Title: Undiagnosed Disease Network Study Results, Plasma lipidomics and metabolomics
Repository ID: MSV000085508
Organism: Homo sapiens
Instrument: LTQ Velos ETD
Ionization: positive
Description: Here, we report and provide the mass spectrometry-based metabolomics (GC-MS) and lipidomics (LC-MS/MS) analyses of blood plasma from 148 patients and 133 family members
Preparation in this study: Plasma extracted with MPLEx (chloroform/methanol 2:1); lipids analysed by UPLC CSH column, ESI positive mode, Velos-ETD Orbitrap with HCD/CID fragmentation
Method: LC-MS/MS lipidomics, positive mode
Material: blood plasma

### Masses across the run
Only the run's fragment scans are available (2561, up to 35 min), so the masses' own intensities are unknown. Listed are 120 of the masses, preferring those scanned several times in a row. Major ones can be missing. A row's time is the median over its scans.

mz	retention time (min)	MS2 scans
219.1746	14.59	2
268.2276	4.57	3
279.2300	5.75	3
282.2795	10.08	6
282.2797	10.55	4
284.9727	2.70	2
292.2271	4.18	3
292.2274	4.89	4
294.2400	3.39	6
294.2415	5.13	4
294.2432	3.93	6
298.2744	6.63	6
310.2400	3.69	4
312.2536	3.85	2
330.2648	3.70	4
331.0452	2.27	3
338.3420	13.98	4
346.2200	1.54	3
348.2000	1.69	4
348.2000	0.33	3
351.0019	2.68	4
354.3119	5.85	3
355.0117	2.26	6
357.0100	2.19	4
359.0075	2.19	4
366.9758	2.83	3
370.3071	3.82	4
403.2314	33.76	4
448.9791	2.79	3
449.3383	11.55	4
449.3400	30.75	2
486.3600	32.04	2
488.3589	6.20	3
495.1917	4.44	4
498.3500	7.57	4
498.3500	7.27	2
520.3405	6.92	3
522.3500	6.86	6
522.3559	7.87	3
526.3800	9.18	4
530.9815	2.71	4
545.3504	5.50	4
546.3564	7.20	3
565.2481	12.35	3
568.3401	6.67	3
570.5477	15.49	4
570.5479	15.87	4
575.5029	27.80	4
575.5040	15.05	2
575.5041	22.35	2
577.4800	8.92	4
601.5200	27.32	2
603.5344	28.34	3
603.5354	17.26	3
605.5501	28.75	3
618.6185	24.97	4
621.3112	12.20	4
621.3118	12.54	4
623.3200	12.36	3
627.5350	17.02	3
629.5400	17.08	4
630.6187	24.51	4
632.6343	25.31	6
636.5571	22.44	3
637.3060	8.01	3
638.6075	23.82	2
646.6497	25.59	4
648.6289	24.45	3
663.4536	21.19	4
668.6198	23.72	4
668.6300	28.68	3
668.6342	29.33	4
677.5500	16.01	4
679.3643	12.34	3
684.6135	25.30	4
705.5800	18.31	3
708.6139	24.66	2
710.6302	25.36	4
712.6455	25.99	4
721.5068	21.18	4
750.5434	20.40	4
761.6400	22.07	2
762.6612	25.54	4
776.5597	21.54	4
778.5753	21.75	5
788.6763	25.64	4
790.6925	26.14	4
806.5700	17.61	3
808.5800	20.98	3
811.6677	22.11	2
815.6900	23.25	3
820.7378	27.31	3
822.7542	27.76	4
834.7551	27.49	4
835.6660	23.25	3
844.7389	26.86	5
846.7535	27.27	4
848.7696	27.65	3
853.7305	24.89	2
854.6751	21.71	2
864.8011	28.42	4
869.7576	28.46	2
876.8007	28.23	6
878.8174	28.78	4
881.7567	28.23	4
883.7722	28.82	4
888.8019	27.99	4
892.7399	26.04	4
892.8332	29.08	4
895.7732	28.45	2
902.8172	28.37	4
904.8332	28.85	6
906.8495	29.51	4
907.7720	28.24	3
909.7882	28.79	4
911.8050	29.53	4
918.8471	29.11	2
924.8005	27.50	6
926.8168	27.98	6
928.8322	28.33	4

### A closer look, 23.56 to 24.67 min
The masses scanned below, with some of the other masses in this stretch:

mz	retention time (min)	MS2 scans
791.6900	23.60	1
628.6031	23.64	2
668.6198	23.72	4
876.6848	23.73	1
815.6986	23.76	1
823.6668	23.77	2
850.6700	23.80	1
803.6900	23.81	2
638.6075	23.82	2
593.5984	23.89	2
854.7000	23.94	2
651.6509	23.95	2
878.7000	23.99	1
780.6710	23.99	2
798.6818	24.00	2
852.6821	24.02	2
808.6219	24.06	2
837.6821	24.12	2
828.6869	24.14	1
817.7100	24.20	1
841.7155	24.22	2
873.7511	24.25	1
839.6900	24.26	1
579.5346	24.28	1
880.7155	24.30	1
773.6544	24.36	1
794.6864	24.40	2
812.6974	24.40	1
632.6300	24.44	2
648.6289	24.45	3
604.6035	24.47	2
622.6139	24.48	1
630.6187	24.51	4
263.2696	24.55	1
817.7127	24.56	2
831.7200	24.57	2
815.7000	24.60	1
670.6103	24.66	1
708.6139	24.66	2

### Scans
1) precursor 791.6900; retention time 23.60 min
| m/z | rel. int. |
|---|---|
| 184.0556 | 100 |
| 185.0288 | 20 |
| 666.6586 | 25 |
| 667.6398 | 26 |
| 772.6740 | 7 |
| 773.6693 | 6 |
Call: Best ion formula, uncertain: C45H94N2O6P+. What was isolated is the M+2 isotope of that ion.

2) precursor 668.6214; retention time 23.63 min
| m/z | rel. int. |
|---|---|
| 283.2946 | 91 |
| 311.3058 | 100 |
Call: Best ion formula, uncertain: C41H82NO5+. Much of the strong signal is not assigned to this ion.

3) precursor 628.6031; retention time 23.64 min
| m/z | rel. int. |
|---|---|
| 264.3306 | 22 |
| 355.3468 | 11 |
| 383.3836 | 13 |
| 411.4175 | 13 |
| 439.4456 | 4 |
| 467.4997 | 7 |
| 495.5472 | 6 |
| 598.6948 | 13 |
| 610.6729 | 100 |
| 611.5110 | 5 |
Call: Ion formula C42H78NO2+; adduct and structure open. This scan alone may not settle the call. Much of the strong signal is not assigned to this ion.

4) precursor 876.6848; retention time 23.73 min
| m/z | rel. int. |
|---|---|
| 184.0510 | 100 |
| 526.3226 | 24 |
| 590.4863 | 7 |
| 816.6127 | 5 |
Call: Best ion formula, uncertain: C52H95NO7P+. This scan alone may not settle the call.

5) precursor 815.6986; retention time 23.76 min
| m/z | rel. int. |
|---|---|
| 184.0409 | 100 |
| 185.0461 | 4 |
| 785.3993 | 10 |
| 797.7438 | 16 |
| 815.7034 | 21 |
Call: Ion formula C47H96N2O6P+; adduct and structure open. This scan alone may not settle the call.

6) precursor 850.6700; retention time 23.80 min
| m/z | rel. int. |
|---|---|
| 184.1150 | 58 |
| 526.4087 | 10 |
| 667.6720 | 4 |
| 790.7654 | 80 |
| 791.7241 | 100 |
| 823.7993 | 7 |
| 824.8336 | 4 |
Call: Best ion formula, uncertain: C50H93NO7P+. This scan alone may not settle the call. Much of the strong signal is not assigned to this ion.

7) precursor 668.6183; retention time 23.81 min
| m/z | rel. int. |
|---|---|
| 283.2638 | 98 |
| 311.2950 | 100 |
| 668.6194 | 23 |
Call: Best ion formula, uncertain: C41H82NO5+.
Annotated peaks: 283.2638: C18H35O2+; 311.2950: C20H39O2+; 668.6194: precursor

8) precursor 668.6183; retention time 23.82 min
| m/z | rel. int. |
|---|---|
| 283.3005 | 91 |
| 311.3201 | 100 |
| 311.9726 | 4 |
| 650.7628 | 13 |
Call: Ion formula C41H82NO5+; adduct and structure open. This scan alone may not settle the call.

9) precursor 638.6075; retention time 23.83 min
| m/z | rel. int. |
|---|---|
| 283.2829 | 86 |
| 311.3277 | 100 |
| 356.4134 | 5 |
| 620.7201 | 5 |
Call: Best ion formula, uncertain: C40H80NO4+. Much of the strong signal is not assigned to this ion.

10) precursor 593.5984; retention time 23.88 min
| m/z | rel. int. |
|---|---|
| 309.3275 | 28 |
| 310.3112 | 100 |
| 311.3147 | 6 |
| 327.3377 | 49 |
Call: Likely CCCCCCCCCCCCCCCCCC(=O)NCCNC(=O)CCCCCCCCCCCCCCCCC or a close isomer (C38H76N2O2, [M+H]+). Confidence 0.75. Likely class: Fatty Acyls.
Annotated peaks: 309.3275: C20H41N2+; 310.3112: C20H40NO+; 327.3377: C20H43N2O+

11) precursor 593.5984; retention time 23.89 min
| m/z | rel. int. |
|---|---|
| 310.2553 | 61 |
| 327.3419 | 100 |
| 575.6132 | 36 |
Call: Best ion formula, uncertain: C38H77N2O2+. Much of the strong signal is not assigned to this ion.

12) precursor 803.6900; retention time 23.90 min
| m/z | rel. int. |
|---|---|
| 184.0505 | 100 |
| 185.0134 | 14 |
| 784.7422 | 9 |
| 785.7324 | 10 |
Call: Best ion formula, uncertain: C46H94N2O6P+. What was isolated is the M+2 isotope of that ion. Confidence 0.51.

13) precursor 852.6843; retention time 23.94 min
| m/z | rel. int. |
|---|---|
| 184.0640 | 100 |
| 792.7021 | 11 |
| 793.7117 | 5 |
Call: Likely the lipid PC 42:2 (C50H96NO8P, [M+H-H2O]+). This scan alone may not settle the call. Confidence 0.72.

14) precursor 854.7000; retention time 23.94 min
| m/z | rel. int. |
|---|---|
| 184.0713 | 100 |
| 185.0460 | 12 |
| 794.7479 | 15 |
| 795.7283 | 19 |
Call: Best ion formula, uncertain: C50H97NO7P+. This scan alone may not settle the call.

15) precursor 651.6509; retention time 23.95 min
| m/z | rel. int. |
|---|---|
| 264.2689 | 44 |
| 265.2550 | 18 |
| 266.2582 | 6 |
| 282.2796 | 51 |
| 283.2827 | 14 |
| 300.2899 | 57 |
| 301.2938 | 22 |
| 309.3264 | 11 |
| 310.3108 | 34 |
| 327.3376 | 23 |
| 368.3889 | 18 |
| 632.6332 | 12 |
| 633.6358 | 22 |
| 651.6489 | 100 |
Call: Likely inorganic or metal-containing ion. This scan alone may not settle the call. Confidence 0.78.

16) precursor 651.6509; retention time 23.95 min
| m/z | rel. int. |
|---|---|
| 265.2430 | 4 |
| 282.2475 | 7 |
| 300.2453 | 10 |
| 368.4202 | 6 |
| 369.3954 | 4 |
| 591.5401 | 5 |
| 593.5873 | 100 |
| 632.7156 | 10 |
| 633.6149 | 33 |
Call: Likely inorganic or metal-containing ion. This scan alone may not settle the call. Confidence 0.78.

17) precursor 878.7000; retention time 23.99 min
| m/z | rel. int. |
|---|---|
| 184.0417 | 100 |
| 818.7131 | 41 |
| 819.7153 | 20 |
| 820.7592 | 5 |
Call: Best ion formula, uncertain: C52H97NO7P+. This scan alone may not settle the call.

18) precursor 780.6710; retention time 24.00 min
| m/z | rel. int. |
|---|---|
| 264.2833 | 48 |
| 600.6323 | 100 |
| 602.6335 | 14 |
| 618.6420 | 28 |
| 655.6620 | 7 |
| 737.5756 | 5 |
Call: Ion formula C47H90NO7+; adduct and structure open. This scan alone may not settle the call.

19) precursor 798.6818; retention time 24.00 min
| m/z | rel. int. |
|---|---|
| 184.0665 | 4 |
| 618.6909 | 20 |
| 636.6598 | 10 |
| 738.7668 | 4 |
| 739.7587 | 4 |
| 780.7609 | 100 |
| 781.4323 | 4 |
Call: Ion formula C47H92NO8+; adduct and structure open. This scan alone may not settle the call. Much of the strong signal is not assigned to this ion.

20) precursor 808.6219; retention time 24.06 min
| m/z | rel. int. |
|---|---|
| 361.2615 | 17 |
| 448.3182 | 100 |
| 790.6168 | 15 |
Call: Ion formula C47H87NO7P+; adduct and structure open. Confidence 0.97. Likely class: Glycerophospholipids. This scan alone may not settle the call.
Annotated peaks: 361.2615: C22H35NO3+•; 448.3182: C23H47NO5P+

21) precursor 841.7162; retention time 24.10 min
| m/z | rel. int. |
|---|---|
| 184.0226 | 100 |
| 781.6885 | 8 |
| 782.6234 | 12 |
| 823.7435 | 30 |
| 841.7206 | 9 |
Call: Best ion formula, uncertain: C49H98N2O6P+. This scan alone may not settle the call.

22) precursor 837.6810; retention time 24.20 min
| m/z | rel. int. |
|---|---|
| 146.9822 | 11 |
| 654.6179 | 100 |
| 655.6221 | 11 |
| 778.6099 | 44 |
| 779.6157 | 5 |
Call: Likely the lipid SM 42:1;O2 (C47H95N2O6P, [M+Na]+). Confidence 0.82.
Annotated peaks: 146.9822: C2H5NaO4P+; 778.6099: C44H86NNaO6P+ (loss of C3H9N)

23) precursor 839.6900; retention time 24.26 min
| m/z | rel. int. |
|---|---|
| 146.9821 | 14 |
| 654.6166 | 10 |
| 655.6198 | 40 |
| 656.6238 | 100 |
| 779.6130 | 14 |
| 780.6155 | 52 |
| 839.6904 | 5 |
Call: A weak lead: SM 42:1;O2, C47H95N2O6P, [M+Na]+. What was isolated is the M+2 isotope of that ion. Confidence 0.56.

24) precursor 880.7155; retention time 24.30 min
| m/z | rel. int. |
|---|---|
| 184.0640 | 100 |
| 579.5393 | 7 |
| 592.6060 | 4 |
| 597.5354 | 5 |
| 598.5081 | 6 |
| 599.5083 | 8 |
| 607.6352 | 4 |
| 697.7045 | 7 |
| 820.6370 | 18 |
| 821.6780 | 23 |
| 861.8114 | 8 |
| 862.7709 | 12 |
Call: Best ion formula, uncertain: C52H99NO7P+. This scan alone may not settle the call.

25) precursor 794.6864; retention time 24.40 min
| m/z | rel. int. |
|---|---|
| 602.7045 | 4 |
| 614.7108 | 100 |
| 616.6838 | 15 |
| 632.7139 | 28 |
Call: Ion formula C48H92NO7+; adduct and structure open. This scan alone may not settle the call. Much of the strong signal is not assigned to this ion.

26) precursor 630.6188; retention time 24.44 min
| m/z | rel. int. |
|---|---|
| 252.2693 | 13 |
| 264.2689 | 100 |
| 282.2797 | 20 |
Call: A weak lead: Cer 42:2;O2, C42H81NO3, [M+H-H2O]+. Confidence 0.67.
Annotated peaks: 252.2693: C17H34N+; 264.2689: C18H34N+; 282.2797: C18H36NO+

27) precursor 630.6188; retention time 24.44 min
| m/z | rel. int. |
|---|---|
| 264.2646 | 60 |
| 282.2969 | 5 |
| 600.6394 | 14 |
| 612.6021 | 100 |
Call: Best ion formula, uncertain: C42H80NO2+. This scan alone may not settle the call.

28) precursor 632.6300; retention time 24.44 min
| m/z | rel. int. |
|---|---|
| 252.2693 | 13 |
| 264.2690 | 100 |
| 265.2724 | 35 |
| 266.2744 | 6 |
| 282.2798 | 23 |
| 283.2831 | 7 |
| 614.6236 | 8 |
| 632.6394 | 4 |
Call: Likely inorganic or metal-containing ion. This scan alone may not settle the call. Confidence 0.77.

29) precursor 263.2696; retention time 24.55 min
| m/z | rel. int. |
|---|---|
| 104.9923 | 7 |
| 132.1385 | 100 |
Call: Best ion formula, uncertain: C14H35N2O2+. Confidence 0.74.
Annotated peaks: 132.1385: C7H18NO+

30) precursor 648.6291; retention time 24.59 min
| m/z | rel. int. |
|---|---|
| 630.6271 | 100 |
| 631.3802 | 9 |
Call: Appears at about the same time as scan 26, and the two masses fit one molecule, C42H81NO3, as [M+H-H2O]+ there and [M+H]+ here. That would make the ion C42H82NO3+.

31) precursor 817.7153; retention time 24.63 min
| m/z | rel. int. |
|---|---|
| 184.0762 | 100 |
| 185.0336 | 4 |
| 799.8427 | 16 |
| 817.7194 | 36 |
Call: Likely formula C47H97N2O6P ([M+H]+, ion C47H98N2O6P+). Confidence 0.82. Likely class: Sphingolipids. This scan alone may not settle the call.
Annotated peaks: 184.0762: C12H10NO+; 817.7194: precursor

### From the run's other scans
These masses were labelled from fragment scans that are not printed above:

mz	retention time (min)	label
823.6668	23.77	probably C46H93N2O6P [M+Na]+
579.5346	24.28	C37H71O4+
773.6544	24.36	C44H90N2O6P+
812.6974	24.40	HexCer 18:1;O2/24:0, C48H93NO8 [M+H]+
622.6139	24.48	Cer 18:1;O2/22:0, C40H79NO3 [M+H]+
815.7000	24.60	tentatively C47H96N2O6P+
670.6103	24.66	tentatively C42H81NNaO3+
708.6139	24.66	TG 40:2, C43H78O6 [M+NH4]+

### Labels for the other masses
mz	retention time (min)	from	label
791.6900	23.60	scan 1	perhaps an isotope peak of C45H94N2O6P+
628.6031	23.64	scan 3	probably C42H78NO2+ (the spectrum may be mixed)
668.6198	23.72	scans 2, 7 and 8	tentatively C41H82NO5+ (the spectrum may be mixed)
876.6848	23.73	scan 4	tentatively C52H95NO7P+
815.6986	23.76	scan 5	probably C47H96N2O6P+
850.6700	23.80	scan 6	tentatively C50H93NO7P+ (the spectrum may be mixed)
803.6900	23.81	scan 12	perhaps an isotope peak of C46H94N2O6P+
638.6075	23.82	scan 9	tentatively C40H80NO4+ (the spectrum may be mixed)
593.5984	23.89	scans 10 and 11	likely CCCCCCCCCCCCCCCCCC(=O)NCCNC(=O)CCCCCCCCCCCCCCCCC or an isomer, C38H76N2O2 [M+H]+, usually a lab contaminant
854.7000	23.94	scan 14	tentatively C50H97NO7P+
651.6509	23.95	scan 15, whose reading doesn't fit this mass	unassigned
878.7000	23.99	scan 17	tentatively C52H97NO7P+
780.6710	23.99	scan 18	probably C47H90NO7+
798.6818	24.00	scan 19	probably C47H92NO8+ (the spectrum may be mixed)
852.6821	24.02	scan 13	likely PC 42:2, C50H96NO8P [M+H-H2O]+
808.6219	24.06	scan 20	probably C47H87NO7P+
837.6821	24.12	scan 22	likely SM 42:1;O2, C47H95N2O6P [M+Na]+
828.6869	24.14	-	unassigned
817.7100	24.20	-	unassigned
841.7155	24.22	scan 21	tentatively C49H98N2O6P+
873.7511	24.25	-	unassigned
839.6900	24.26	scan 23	perhaps an isotope peak of C47H95N2NaO6P+
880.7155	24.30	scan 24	tentatively C52H99NO7P+
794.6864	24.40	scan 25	probably C48H92NO7+ (the spectrum may be mixed)
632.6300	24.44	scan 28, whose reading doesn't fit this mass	unassigned
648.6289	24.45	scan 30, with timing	probably [M+H]+ of the molecule that gives 630.6187 (tentatively Cer 42:2;O2)
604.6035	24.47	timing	probably [M+H-H2O]+ of the molecule that gives 622.6139 (Cer 18:1;O2/22:0)
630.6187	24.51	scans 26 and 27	tentatively Cer 42:2;O2, C42H81NO3 [M+H-H2O]+
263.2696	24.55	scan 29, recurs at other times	tentatively C14H35N2O2+ (perhaps background, or a peak's tail)
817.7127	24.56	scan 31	probably C47H97N2O6P [M+H]+
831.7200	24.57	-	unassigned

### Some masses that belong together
- At 24.48 min, 2 masses probably come from one molecule, Cer 18:1;O2/22:0 (C40H79NO3): 622.6139 [M+H]+ and 604.6035 [M+H-H2O]+.
- At 24.51 min, 2 masses probably come from one molecule, tentatively Cer 42:2;O2 (C42H81NO3): 630.6187 [M+H-H2O]+ and 648.6289 [M+H]+.